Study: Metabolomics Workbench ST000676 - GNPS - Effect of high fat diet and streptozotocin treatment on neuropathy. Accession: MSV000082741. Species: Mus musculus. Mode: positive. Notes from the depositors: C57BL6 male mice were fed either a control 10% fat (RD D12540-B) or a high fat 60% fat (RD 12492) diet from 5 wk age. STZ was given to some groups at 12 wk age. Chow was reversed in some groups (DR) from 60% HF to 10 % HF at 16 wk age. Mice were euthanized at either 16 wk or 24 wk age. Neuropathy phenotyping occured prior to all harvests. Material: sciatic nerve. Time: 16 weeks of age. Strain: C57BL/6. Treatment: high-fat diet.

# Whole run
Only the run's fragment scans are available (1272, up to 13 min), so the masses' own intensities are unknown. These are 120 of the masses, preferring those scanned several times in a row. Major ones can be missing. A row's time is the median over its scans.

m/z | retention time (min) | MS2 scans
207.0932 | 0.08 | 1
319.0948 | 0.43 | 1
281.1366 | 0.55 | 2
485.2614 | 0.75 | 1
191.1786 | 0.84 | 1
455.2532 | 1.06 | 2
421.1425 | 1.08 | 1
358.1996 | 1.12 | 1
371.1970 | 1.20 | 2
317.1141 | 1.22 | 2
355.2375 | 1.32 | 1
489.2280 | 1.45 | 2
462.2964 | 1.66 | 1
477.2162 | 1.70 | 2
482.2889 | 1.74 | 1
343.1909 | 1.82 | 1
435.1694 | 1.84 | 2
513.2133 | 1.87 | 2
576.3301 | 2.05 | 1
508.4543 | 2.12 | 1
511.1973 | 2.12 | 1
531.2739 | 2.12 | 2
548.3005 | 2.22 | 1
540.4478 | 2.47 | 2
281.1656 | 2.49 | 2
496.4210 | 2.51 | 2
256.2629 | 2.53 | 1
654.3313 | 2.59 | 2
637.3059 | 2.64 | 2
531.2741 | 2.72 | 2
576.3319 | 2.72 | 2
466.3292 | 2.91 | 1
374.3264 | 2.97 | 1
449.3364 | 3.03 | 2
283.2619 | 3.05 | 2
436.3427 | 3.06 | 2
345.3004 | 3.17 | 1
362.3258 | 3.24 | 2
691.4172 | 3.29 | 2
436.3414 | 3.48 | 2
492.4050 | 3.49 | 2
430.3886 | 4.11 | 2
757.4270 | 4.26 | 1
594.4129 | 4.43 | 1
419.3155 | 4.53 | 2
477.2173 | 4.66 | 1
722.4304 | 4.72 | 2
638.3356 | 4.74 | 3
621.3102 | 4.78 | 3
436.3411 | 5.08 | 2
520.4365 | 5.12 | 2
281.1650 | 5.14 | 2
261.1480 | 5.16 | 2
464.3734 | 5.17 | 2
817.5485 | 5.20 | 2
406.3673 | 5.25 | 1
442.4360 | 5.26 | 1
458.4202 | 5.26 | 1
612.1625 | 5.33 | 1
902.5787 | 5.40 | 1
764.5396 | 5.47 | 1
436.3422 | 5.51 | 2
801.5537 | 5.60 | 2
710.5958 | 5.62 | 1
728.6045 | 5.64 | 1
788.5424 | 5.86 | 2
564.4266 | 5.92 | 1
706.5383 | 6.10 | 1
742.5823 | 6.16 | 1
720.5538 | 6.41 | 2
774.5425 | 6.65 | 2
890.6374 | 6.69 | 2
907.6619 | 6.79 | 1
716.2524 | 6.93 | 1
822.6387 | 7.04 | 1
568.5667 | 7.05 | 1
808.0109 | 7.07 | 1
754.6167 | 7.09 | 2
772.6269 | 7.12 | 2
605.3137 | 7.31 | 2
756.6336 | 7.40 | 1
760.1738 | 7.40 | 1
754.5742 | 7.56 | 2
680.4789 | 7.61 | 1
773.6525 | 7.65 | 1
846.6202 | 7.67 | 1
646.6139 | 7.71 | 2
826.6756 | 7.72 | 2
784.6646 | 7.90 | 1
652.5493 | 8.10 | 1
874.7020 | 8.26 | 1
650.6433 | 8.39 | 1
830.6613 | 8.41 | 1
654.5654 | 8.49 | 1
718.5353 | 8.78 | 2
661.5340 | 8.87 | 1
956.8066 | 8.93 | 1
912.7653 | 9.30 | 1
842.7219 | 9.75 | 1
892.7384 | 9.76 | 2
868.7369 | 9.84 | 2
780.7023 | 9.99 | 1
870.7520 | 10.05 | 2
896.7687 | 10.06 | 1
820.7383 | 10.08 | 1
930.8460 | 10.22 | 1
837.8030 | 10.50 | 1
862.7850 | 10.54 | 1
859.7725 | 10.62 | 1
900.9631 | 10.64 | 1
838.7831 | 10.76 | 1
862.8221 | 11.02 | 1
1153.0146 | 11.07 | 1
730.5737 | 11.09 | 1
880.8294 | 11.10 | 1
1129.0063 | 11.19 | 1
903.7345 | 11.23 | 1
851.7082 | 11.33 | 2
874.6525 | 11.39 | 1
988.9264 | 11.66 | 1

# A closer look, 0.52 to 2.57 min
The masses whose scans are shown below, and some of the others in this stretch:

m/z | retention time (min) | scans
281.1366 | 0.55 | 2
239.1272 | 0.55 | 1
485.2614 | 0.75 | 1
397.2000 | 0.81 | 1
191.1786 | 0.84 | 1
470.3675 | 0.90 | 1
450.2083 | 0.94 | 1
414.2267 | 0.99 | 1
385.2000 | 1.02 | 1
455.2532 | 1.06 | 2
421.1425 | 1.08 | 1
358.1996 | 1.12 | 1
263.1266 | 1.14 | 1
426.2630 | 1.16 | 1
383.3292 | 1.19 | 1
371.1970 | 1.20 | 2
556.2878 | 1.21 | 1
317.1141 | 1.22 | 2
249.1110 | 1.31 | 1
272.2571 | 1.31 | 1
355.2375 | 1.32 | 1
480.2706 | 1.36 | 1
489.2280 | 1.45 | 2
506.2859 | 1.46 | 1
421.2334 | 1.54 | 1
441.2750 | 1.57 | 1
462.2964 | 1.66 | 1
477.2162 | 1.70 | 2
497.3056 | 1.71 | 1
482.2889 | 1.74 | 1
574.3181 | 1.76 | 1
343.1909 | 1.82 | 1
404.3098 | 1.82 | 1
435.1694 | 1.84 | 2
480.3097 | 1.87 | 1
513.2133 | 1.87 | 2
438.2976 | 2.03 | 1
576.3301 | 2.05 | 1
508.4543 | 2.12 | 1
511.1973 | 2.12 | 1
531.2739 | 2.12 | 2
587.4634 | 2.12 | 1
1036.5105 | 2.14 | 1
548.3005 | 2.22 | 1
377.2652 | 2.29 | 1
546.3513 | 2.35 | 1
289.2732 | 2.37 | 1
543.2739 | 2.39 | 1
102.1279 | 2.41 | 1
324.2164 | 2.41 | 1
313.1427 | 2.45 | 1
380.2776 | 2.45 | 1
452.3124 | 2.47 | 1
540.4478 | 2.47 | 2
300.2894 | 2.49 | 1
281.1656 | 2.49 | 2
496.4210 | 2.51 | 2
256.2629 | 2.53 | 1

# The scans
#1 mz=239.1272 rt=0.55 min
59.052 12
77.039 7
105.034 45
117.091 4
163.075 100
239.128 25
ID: Likely formula C13H18O4 ([M+H]+, ion C13H19O4+). (p = 0.98). Class: Benzene and substituted derivatives.
Peak assignments:
77.039 C6H5+ (loss of C7H14O4)
105.034 C7H5O+ (loss of C6H14O3)
163.075 C10H11O2+ (loss of C3H8O2)
239.128 precursor

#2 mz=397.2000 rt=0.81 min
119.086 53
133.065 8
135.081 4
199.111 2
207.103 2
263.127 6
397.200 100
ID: Ion formula C24H29O5+; adduct and structure open. (p = 0.96).
Peak assignments:
119.086 C9H11+
133.065 C9H9O+
135.081 C9H11O+
199.111 C14H15O+ (loss of C10H14O4)
263.127 C15H19O4+ (loss of C9H10O)
397.200 precursor
Chance of each structure for C24H30O6 [M+H-H2O]+:
Dimethyldibenzylidene sorbitol, Cc1ccc(C2OC3COC(c4ccc(C)c(C)c4)OC3C(C(O)CO)O2)cc1C: 0.21
Cc1ccc(C)c(C2OC3COC(c4cc(C)ccc4C)OC3C(C(O)CO)O2)c1: 0.07
none of these: 0.72

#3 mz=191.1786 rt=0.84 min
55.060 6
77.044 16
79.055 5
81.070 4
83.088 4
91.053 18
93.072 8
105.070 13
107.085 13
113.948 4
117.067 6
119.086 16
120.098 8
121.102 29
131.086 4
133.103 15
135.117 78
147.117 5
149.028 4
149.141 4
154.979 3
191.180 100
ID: Ion formula C14H23+; adduct and structure open. (p = 1.00).
Peak assignments:
81.070 C6H9+ (loss of C8H14)
91.053 C7H7+ (loss of C7H16)
105.070 C8H9+ (loss of C6H14)
107.085 C8H11+ (loss of C6H12)
119.086 C9H11+ (loss of C5H12)
121.102 C9H13+ (loss of C5H10)
135.117 C10H15+ (loss of C4H8)
147.117 C11H15+ (loss of C3H8)
191.180 precursor

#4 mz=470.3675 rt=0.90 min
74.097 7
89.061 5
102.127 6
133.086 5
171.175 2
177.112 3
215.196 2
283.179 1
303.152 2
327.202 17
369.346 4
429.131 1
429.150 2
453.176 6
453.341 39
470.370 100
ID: Likely formula C23H48O8 ([M+NH4]+, ion C23H52NO8+). (p = 0.96).
Peak assignments:
133.086 C6H13O3+
171.175 C11H23O+
177.112 C8H17O4+
327.202 C14H31O8+ (loss of C9H21N)
453.341 C23H49O8+ (loss of NH3)
470.370 precursor
Chance of each structure for C23H48O8 [M+NH4]+:
CCCCCCCCCOCCOCCOCCOCCOCCOCCOCCO: 0.45
none of these: 0.55

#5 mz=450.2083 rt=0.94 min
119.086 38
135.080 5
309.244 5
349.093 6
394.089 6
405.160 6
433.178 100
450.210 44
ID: Tentative formulas, best first: C18H32N3O10+ 0.74. Assuming C18H32N3O10+: fragment formulas: 433.178 C18H29N2O10+, 135.080 C9H11O+, 119.086 C9H11+. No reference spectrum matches.

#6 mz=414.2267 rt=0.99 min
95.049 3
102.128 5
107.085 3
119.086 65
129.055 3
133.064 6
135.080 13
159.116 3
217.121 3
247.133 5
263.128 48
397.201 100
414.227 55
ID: Likely formula C24H28O5 ([M+NH4]+, ion C24H32NO5+). (p = 0.88).
Peak assignments:
119.086 C9H11+
133.064 C9H9O+
135.080 C9H11O+
247.133 C15H19O3+ (loss of C9H13NO2)
263.128 C15H19O4+ (loss of C9H13NO)
397.201 C24H29O5+ (loss of NH3)
414.227 precursor

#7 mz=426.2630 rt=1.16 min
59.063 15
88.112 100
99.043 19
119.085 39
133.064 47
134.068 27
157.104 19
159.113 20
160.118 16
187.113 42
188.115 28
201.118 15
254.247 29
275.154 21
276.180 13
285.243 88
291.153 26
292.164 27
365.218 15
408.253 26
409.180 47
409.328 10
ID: Fragments are those of a lysophosphatidylethanolamine. Mass fits LPE 14:0, C19H40NO7P, as [M+H]+.
Peak assignments:
88.112 C5H14N+
99.043 C5H7O2+
119.085 C9H11+
133.064 C9H9O+
254.247 C16H32NO+ (loss of C3H9O6P)
285.243 C17H33O3+ (loss of C2H8NO4P)
408.253 C19H39NO6P+ (loss of H2O)

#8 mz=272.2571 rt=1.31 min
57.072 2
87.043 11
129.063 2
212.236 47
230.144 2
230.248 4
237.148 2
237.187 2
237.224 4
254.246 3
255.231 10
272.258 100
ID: Likely formula C16H33NO2 ([M+H]+, ion C16H34NO2+). (p = 0.97).
Peak assignments:
87.043 C4H7O2+ (loss of C12H27N)
212.236 C14H30N+ (loss of C2H4O2)
230.248 C14H32NO+ (loss of C2H2O)
254.246 C16H32NO+ (loss of H2O)
255.231 C16H31O2+ (loss of NH3)
272.258 precursor
Chance of each structure for C16H33NO2 [M+H]+:
CCCCCCCCCCCCNCCOC(C)=O (in silico): 0.13
none of these: 0.87

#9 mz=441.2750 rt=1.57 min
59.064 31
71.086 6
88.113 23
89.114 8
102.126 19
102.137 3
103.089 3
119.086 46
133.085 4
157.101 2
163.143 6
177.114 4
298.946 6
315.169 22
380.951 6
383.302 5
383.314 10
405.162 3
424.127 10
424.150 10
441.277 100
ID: Small ions: 163.143 C7H19N2O2+, 119.086 C9H11+, 102.126 C6H16N+, 71.086 C5H11+. Formula: undetermined. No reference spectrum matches.

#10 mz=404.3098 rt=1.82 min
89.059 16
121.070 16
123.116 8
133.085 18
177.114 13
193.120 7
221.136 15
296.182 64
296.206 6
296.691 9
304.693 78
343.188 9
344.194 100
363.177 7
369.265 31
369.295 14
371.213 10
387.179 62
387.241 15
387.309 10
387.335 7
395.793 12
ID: Small ions: 123.116 C9H15+, 89.059 C4H9O2+. Possible markers: 89.059 (polyethylene glycol unit). Formula: undetermined. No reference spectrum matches.

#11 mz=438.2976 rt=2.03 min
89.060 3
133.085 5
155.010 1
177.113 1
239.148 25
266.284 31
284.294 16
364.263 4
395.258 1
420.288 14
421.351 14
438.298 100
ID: Ion formula probably C21H45NO6P+. (p = 0.53).
Peak assignments:
155.010 C3H8O5P+
266.284 C18H36N+ (loss of C3H9O6P)
284.294 C18H38NO+ (loss of C3H7O5P)
364.263 C18H39NO4P+ (loss of C3H6O2)
420.288 C21H43NO5P+ (loss of H2O)
438.298 precursor

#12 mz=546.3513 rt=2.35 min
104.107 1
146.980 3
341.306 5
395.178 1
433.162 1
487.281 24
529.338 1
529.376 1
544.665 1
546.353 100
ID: Likely the lipid LPC 18:0 (C26H54NO7P, [M+Na]+). (p = 0.73).
Peak assignments:
104.107 C5H14NO+
341.306 C21H41O3+
487.281 C23H45NaO7P+ (loss of C3H9N)
546.353 precursor

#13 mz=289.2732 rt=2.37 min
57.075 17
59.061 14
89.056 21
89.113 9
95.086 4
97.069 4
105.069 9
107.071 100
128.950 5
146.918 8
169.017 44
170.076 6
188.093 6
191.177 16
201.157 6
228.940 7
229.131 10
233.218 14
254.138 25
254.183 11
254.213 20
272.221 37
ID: Ion formula probably C17H37O3+.

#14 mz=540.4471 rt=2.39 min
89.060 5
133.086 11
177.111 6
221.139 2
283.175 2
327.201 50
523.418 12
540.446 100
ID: Likely formula C28H58O8 ([M+NH4]+, ion C28H62NO8+). (p = 0.87).
Peak assignments:
327.201 C14H31O8+
523.418 C28H59O8+ (loss of NH3)
540.446 precursor
Chance of each structure for C28H58O8 [M+NH4]+:
CCCCCCCCCCCCCCOCCOCCOCCOCCOCCOCCOCCO: 0.26
CCCCCCCCCCCCC(C)OCCOCCOCCOCCOCCOCCOCCO (in silico): 0.06
none of these: 0.68

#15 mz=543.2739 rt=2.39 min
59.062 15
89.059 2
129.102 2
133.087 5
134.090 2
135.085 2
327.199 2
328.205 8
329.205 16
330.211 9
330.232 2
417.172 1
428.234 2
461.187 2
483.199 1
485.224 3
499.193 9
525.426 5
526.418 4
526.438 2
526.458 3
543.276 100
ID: Small ions: 133.087 C6H13O3+, 129.102 C6H13N2O+, 89.059 C4H9O2+. Possible markers: 133.087 (polyethylene glycol unit). Formula: undetermined. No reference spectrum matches.

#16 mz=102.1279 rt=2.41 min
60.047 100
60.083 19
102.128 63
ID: Ion formula probably C6H16N+.

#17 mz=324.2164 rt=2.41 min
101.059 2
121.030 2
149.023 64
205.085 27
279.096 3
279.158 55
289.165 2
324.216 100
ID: Ion formula C18H30NO4+; adduct and structure open. A better scan would help confirm this. (p = 0.95).
Peak assignments:
149.023 C8H5O3+
279.158 C16H23O4+ (loss of C2H7N)
324.216 precursor

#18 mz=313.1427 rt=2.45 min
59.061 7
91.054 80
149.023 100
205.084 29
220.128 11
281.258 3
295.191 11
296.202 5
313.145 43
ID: Ion formula probably C19H21O4+. Another ion of the same compound would help confirm this. (p = 0.55).
Peak assignments:
91.054 C7H7+
149.023 C8H5O3+ (loss of C11H16O)
313.145 precursor

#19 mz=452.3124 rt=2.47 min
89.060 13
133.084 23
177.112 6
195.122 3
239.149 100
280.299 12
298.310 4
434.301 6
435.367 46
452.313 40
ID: Ion formula probably C22H47NO6P+. A better scan would help confirm this.

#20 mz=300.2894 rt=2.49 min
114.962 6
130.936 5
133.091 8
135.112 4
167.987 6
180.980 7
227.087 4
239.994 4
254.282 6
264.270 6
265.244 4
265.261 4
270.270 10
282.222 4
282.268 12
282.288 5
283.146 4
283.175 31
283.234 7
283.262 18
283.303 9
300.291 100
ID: Ion formula C18H38NO2+; adduct and structure open.

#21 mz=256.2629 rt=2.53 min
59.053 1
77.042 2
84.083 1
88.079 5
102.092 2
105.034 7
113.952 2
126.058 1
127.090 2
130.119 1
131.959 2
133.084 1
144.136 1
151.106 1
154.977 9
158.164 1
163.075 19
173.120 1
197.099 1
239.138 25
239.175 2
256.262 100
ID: Ion formula probably C16H34NO+. Another ion of the same compound would help confirm this.

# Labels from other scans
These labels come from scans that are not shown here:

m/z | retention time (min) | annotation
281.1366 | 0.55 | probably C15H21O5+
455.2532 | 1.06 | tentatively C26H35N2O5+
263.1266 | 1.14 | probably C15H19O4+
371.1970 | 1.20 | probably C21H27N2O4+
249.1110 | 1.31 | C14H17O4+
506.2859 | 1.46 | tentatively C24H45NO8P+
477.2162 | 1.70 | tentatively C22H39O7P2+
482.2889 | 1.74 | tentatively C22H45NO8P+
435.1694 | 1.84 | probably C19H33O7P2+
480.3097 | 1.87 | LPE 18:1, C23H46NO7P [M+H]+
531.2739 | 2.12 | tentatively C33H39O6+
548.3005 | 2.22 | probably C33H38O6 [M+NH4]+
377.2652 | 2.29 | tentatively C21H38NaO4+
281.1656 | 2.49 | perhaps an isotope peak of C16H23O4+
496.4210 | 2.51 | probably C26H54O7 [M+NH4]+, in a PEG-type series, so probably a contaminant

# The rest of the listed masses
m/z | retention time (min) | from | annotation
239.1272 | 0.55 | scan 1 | probably C13H18O4 [M+H]+
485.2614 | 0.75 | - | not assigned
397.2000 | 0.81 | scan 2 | C24H29O5+
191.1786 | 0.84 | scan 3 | C14H23+
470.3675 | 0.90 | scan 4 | probably C23H48O8 [M+NH4]+
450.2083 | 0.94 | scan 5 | not assigned
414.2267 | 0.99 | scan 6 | probably C24H28O5 [M+NH4]+
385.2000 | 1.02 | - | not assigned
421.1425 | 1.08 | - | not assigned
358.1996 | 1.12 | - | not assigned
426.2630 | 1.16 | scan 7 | LPE 14:0, C19H40NO7P [M+H]+
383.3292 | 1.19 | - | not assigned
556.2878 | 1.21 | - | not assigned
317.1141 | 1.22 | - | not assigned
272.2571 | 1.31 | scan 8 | probably C16H33NO2 [M+H]+
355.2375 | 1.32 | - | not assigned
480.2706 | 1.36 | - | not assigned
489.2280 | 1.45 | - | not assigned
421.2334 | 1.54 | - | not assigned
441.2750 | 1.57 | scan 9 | not assigned
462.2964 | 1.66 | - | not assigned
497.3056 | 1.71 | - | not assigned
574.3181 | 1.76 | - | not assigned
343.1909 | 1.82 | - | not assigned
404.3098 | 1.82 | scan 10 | not assigned
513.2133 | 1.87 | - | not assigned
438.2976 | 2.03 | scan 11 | tentatively C21H45NO6P+
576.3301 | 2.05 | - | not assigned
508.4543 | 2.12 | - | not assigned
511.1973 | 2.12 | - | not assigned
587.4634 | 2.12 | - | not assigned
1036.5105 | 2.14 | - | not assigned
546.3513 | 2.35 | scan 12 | likely LPC 18:0, C26H54NO7P [M+Na]+
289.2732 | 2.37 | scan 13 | tentatively C17H37O3+
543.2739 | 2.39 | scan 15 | not assigned
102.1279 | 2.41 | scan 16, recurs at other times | tentatively C6H16N+ (perhaps background, or a peak's tail)
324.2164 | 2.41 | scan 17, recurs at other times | probably C18H30NO4+ (perhaps background, or a peak's tail)
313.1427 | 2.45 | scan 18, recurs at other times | tentatively C19H21O4+ (perhaps background, or a peak's tail)
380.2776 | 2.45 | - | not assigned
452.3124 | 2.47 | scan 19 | tentatively C22H47NO6P+
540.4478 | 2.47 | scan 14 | probably C28H58O8 [M+NH4]+, in a PEG-type series, so probably a contaminant
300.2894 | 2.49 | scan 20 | probably C18H38NO2+
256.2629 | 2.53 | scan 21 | tentatively C16H34NO+